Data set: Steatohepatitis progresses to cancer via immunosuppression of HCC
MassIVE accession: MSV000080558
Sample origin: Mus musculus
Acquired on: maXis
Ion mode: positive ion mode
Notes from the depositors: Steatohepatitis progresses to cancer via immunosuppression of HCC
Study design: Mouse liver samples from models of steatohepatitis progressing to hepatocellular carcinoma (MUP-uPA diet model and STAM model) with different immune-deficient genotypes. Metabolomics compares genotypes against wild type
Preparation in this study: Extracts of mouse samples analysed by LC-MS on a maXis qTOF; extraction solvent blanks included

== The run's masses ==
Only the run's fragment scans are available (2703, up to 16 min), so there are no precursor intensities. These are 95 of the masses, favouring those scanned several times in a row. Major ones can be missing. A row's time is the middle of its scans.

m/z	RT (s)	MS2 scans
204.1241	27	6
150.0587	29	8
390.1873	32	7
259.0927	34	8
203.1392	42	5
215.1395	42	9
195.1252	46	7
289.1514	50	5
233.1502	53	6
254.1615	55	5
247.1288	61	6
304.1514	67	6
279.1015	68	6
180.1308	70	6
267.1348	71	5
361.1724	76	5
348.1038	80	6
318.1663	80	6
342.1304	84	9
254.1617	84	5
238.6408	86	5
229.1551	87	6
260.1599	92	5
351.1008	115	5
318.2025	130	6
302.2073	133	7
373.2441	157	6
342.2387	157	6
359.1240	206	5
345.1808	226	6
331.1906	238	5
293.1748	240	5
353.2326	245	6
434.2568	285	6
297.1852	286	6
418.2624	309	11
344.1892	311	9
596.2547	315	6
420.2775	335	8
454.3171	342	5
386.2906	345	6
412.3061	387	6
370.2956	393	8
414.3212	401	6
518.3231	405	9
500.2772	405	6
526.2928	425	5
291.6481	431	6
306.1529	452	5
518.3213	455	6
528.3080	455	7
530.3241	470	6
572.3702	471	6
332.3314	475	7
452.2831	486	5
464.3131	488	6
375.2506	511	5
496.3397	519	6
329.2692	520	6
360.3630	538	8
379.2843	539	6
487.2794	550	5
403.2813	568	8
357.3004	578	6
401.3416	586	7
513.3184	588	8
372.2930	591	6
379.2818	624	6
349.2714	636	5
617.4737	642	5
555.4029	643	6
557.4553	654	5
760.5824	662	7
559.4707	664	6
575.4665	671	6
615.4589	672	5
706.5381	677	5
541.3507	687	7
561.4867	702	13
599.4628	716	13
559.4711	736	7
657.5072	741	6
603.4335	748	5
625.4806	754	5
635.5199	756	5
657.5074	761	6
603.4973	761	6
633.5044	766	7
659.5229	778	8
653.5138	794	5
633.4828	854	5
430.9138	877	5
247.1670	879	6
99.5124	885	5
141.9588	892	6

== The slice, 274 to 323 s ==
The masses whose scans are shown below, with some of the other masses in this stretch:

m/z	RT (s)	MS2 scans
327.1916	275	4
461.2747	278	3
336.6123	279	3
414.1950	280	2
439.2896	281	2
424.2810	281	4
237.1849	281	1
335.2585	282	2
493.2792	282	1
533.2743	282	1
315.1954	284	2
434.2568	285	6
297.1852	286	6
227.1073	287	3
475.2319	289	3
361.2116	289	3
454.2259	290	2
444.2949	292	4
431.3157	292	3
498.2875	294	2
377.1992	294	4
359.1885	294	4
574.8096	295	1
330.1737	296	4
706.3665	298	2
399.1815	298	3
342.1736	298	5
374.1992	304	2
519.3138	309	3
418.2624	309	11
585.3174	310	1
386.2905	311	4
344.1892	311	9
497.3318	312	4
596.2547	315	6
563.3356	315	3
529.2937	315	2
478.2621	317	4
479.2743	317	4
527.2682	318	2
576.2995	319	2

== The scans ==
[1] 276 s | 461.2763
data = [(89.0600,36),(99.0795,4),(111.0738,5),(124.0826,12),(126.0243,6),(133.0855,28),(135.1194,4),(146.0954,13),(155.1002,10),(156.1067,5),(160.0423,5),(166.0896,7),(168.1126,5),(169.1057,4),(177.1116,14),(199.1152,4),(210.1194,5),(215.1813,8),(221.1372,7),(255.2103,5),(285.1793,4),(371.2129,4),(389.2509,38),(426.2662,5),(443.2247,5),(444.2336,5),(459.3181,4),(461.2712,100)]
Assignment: By mass alone: 89.0600 C4H9O2+. Possible markers: 89.0600 (polyethylene glycol unit).

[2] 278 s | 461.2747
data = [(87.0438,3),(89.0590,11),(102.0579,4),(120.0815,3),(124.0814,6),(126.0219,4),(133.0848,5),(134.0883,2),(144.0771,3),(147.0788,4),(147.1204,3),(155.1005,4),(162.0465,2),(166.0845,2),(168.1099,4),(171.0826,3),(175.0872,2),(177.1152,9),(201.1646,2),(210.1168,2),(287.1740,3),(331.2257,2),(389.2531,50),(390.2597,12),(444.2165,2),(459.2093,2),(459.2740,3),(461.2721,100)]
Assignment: By mass alone: 120.0815 C8H10N+, 89.0590 C4H9O2+, 87.0438 C4H7O2+. Possible markers: 89.0590 (polyethylene glycol unit).

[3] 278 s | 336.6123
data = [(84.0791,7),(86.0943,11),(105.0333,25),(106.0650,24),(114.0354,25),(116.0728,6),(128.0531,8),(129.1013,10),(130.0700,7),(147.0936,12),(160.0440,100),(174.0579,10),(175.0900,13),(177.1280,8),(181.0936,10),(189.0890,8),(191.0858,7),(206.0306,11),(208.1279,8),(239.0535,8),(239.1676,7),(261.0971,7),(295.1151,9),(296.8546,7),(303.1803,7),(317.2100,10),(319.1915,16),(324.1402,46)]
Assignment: By mass alone: 84.0791 C5H10N+.

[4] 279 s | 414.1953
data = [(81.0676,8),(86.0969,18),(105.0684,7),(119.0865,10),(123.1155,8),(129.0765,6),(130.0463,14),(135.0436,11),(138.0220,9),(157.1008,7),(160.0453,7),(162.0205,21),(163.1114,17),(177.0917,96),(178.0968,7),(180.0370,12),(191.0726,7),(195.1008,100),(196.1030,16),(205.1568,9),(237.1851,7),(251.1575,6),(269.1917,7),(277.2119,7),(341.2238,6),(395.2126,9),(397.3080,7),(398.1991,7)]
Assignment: By mass alone: 86.0969 C5H12N+. Possible markers: 86.0969 (leucine or isoleucine immonium).

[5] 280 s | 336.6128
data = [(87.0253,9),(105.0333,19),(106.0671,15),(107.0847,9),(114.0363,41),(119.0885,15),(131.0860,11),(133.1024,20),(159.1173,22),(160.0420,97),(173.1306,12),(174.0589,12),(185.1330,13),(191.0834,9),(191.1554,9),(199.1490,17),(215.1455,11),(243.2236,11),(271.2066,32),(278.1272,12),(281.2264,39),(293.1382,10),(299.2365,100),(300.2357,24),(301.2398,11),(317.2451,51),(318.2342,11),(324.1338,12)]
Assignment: By mass alone: 131.0860 C10H11+.

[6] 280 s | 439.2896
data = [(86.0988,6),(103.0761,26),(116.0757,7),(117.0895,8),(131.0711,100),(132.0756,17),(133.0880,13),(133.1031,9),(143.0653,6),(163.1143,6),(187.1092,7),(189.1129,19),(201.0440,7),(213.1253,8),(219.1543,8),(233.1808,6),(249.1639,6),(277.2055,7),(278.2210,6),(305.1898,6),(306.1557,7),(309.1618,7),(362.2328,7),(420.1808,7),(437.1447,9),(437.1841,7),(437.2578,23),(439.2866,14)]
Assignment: Tentative composition C21H43O9+. This ion alone may not settle the call.
Peak formulas, by exact mass: 439.2866 C21H43O9+ (precursor); 213.1253 C15H17O+; 189.1129 C9H17O4+; 131.0711 C6H11O3+; 117.0895 C6H13O2+; 103.0761 C5H11O2+

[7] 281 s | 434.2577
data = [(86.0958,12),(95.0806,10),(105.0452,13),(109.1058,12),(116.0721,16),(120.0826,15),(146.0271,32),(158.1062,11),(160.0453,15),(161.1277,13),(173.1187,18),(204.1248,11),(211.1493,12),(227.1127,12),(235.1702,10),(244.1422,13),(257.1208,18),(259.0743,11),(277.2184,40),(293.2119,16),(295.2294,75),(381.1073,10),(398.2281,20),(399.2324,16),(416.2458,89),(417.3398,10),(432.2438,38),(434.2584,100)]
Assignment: Mass differences fit H2O to 416.2458. By mass alone: 116.0721 C5H10NO2+, 86.0958 C5H12N+.

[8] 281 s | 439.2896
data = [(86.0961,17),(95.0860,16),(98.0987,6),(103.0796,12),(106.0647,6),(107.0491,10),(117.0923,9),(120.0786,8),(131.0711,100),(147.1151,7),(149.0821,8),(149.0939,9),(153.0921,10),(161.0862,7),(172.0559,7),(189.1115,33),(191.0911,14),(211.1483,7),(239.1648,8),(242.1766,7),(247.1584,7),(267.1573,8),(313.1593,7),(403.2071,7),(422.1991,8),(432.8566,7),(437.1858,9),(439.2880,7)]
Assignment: By mass alone: 117.0923 C6H13O2+, 95.0860 C7H11+, 86.0961 C5H12N+. Possible markers: 86.0961 (leucine or isoleucine immonium).

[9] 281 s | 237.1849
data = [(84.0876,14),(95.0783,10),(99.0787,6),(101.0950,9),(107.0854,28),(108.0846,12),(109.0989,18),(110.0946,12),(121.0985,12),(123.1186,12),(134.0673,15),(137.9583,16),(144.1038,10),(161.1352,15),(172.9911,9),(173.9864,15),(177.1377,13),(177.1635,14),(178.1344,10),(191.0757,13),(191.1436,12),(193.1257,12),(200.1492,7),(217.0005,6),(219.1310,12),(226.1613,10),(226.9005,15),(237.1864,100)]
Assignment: Tentative composition C15H25O2+. Some main peaks are unassigned, so the spectrum may be mixed.

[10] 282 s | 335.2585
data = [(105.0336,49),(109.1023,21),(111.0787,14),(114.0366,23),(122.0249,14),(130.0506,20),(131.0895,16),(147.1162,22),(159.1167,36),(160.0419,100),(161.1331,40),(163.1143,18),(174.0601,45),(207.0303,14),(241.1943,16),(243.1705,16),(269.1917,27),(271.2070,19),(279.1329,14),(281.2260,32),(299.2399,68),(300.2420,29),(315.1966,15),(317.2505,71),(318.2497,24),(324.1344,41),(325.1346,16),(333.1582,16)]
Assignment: Tentative composition C21H35O3+. Some main peaks are unassigned, so the spectrum may be mixed.

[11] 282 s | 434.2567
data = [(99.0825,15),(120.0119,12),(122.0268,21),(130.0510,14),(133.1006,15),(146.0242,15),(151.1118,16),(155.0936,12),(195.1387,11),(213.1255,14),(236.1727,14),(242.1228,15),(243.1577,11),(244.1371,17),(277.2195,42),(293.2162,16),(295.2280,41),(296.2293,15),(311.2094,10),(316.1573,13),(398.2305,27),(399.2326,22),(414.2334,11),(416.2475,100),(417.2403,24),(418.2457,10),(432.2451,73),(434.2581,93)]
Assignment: Mass differences fit H2O to 416.2475.

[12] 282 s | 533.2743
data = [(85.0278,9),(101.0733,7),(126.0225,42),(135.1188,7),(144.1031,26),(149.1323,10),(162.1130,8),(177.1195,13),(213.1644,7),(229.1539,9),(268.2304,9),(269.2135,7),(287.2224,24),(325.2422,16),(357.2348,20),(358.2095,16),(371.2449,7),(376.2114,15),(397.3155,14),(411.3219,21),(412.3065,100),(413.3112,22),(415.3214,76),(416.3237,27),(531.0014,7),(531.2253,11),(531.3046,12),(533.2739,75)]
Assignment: Tentative composition C27H42NaO9+. This scan alone may not settle the call. Some main peaks are unassigned, so the spectrum may be mixed.

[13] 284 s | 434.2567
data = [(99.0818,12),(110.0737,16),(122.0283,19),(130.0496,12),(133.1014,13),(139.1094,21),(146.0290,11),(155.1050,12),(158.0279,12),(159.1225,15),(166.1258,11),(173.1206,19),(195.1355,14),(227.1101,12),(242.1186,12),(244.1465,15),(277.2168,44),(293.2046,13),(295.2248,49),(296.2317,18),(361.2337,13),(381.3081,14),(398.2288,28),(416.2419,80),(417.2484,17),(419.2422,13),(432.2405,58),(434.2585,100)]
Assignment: Tentative composition C21H40NO6S+. The call may need more than this one scan.
Peak formulas, by exact mass: 434.2585 C21H40NO6S+ (precursor); 416.2419 C21H38NO5S+; 295.2248 C18H31O3+; 242.1186 C12H20NO2S+; 227.1101 C12H19O2S+; 158.0279 C6H8NO2S+; 155.1050 C9H15O2+; 133.1014 C10H13+; 130.0496 C5H8NO3+; 122.0283 C3H8NO2S+; 99.0818 C6H11O+

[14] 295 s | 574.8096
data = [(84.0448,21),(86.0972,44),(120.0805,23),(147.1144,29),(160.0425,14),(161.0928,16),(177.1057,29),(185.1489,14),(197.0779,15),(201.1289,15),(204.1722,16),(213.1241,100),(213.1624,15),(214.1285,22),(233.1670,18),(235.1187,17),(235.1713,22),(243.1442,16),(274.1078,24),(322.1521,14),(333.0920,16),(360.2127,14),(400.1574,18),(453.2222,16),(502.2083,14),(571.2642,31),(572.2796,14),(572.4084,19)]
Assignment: By mass alone: 86.0972 C5H12N+, 84.0448 C4H6NO+. Possible markers: 86.0972 (leucine or isoleucine immonium), 84.0448 (glutamate or glutamine fragment).

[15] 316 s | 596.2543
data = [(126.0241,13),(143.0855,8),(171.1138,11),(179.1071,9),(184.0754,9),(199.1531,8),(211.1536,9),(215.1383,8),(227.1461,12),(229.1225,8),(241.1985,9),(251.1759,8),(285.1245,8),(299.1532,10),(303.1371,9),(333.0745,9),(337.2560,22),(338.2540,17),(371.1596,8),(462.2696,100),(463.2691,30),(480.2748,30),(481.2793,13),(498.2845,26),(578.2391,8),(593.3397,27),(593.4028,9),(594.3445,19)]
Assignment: Tentatively 3-Sulfocholyltaurine, CC(CCC(=O)NCCS(=O)(=O)O)C1CCC2C3C(O)CC4CC(OS(=O)(=O)O)CCC4(C)C3CC(O)C12C or a related isomer (C26H45NO10S2, [M+H]+). Class: Steroids and steroid derivatives.
Peak formulas, by exact mass: 578.2391 C26H44NO9S2+; 463.2691 C23H43O7S+; 303.1371 C21H19O2+; 299.1532 C12H27O6S+; 241.1985 C15H29S+; 229.1225 C15H17O2+; 227.1461 C13H23OS+; 199.1531 C12H23S+; 184.0754 C12H10NO+; 179.1071 C11H15O2+; 143.0855 C11H11+
Ranked candidates for C26H45NO10S2 [M+H]+: 3-Sulfocholyltaurine, CC(CCC(=O)NCCS(=O)(=O)O)C1CCC2C3C(O)CC4CC(OS(=O)(=O)O)CCC4(C)C3CC(O)C12C: 41%; CC(CCC(=O)NCCS(=O)(=O)O)C1CCC2C3C(OS(=O)(=O)O)CC4CC(O)CCC4(C)C3CC(O)C12C: 7%; not listed: 52%

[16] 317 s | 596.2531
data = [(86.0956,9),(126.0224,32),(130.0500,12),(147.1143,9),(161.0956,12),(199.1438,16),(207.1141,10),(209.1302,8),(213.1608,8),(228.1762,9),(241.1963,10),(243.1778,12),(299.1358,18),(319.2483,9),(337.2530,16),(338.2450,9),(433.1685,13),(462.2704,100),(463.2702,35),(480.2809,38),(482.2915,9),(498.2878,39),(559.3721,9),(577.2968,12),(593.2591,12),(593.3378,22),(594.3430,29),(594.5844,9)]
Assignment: Tentative composition C26H46NO10S2+.
Peak formulas, by exact mass: 498.2878 C26H44NO6S+; 463.2702 C23H43O7S+; 243.1778 C14H27OS+; 209.1302 C16H17+; 161.0956 C11H13O+; 130.0500 C5H8NO3+; 126.0224 C2H8NO3S+; 86.0956 C5H12N+
Ranked candidates for C26H45NO10S2 [M+H]+: 3-Sulfocholyltaurine, CC(CCC(=O)NCCS(=O)(=O)O)C1CCC2C3C(O)CC4CC(OS(=O)(=O)O)CCC4(C)C3CC(O)C12C: 20%; CC(CCC(=O)NCCS(=O)(=O)O)C1CCC2C3C(OS(=O)(=O)O)C(O)C4CC(O)CCC4(C)C3CCC12C: 6%; CC(CCC(=O)NCCS(=O)(=O)O)C1CCC2C3C(OS(=O)(=O)O)CC4CC(O)CCC4(C)C3CC(O)C12C: 6%; not listed: 68%

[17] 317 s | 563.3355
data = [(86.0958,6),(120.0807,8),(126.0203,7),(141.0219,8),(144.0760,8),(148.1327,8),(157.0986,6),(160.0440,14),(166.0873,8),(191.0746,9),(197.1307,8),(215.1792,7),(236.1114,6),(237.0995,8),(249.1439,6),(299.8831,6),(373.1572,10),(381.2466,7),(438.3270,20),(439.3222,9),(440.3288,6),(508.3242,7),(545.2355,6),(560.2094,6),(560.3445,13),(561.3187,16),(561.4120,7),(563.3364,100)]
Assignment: Tentative composition C27H51N2O8S+. This scan alone may not settle the call.
Peak formulas, by exact mass: 563.3364 C27H51N2O8S+ (precursor); 373.1572 C16H25N2O8+; 215.1792 C16H23+; 197.1307 C15H17+; 191.0746 C8H15O3S+; 166.0873 C9H12NO2+; 160.0440 C6H10NO2S+; 157.0986 C7H13N2O2+; 148.1327 C7H18NO2+; 141.0219 C3H9O4S+; 126.0203 C2H8NO3S+; 120.0807 C8H10N+; 86.0958 C5H12N+
Ranked candidates for C27H50N2O8S [M+H]+: C[N+](C)(C)CC(CC(=O)[O-])OC(=O)CCCCCCCC=CCCCCCCCC(=O)NCCS(=O)(=O)O (in silico): 14%; not listed: 86%

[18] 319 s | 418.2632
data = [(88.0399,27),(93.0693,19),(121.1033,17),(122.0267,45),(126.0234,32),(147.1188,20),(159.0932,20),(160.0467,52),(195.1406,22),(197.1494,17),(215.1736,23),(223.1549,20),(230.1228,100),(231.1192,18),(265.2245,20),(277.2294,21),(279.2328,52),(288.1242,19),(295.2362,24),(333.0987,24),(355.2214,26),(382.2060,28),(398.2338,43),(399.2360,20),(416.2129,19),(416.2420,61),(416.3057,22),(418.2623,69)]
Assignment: Tentative composition C21H40NO5S+. This scan alone may not settle the call.

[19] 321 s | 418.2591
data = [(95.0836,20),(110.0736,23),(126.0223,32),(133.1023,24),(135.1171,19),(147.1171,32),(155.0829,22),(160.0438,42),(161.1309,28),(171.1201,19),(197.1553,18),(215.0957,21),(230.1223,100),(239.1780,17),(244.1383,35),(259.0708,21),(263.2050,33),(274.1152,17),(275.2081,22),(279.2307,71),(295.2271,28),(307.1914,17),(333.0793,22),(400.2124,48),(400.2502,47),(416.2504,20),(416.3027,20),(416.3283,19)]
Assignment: Tentative composition C21H40NO5S+. This scan alone may not settle the call.
Peak formulas, by exact mass: 400.2502 C21H38NO4S+; 295.2271 C18H31O3+; 279.2307 C18H31O2+; 263.2050 C14H31O2S+; 244.1383 C12H22NO2S+; 239.1780 C18H23+; 230.1223 C11H20NO2S+; 197.1553 C12H21O2+; 171.1201 C10H19S+; 161.1309 C12H17+; 160.0438 C6H10NO2S+; 147.1171 C11H15+; 135.1171 C10H15+; 133.1023 C10H13+; 126.0223 C2H8NO3S+

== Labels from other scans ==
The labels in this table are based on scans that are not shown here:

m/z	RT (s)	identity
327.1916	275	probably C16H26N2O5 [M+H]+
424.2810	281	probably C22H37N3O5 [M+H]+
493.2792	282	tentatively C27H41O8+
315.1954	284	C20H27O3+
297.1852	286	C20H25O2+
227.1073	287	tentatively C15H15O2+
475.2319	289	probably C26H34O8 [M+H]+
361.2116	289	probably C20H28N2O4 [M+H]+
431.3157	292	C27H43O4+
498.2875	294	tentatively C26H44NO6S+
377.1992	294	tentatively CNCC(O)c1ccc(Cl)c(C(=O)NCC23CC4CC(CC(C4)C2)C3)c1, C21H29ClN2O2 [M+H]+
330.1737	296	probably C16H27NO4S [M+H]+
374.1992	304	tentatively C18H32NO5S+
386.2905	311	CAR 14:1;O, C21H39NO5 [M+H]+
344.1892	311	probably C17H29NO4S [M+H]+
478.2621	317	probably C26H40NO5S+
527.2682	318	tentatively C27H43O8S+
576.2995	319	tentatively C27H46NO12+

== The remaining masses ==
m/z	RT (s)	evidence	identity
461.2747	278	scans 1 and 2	unknown
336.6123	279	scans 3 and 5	unknown
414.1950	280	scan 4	unknown
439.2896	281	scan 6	tentatively C21H43O9+
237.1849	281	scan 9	tentatively C15H25O2+ (the spectrum may be mixed)
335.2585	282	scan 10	tentatively C21H35O3+ (the spectrum may be mixed)
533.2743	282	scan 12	tentatively C27H42NaO9+ (the spectrum may be mixed)
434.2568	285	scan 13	tentatively C21H40NO6S+
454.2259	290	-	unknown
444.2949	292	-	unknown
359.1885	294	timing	probably [M+H-H2O]+ of the molecule that gives 377.1992 (C21H29ClN2O2)
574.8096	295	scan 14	unknown
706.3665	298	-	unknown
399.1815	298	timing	probably [M+Na]+ of the molecule that gives 377.1992 (C21H29ClN2O2)
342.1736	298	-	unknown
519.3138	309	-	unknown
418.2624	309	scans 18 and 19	tentatively C21H40NO5S+
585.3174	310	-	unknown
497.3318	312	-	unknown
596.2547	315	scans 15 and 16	tentatively 3-Sulfocholyltaurine or an isomer, C26H45NO10S2 [M+H]+
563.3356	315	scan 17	tentatively C27H51N2O8S+
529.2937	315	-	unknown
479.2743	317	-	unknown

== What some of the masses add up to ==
- At 294 s, 3 masses probably come from one molecule, tentatively CNCC(O)c1ccc(Cl)c(C(=O)NCC23CC4CC(CC(C4)C2)C3)c1 (C21H29ClN2O2): 377.1992 [M+H]+, 399.1815 [M+Na]+ and 359.1885 [M+H-H2O]+.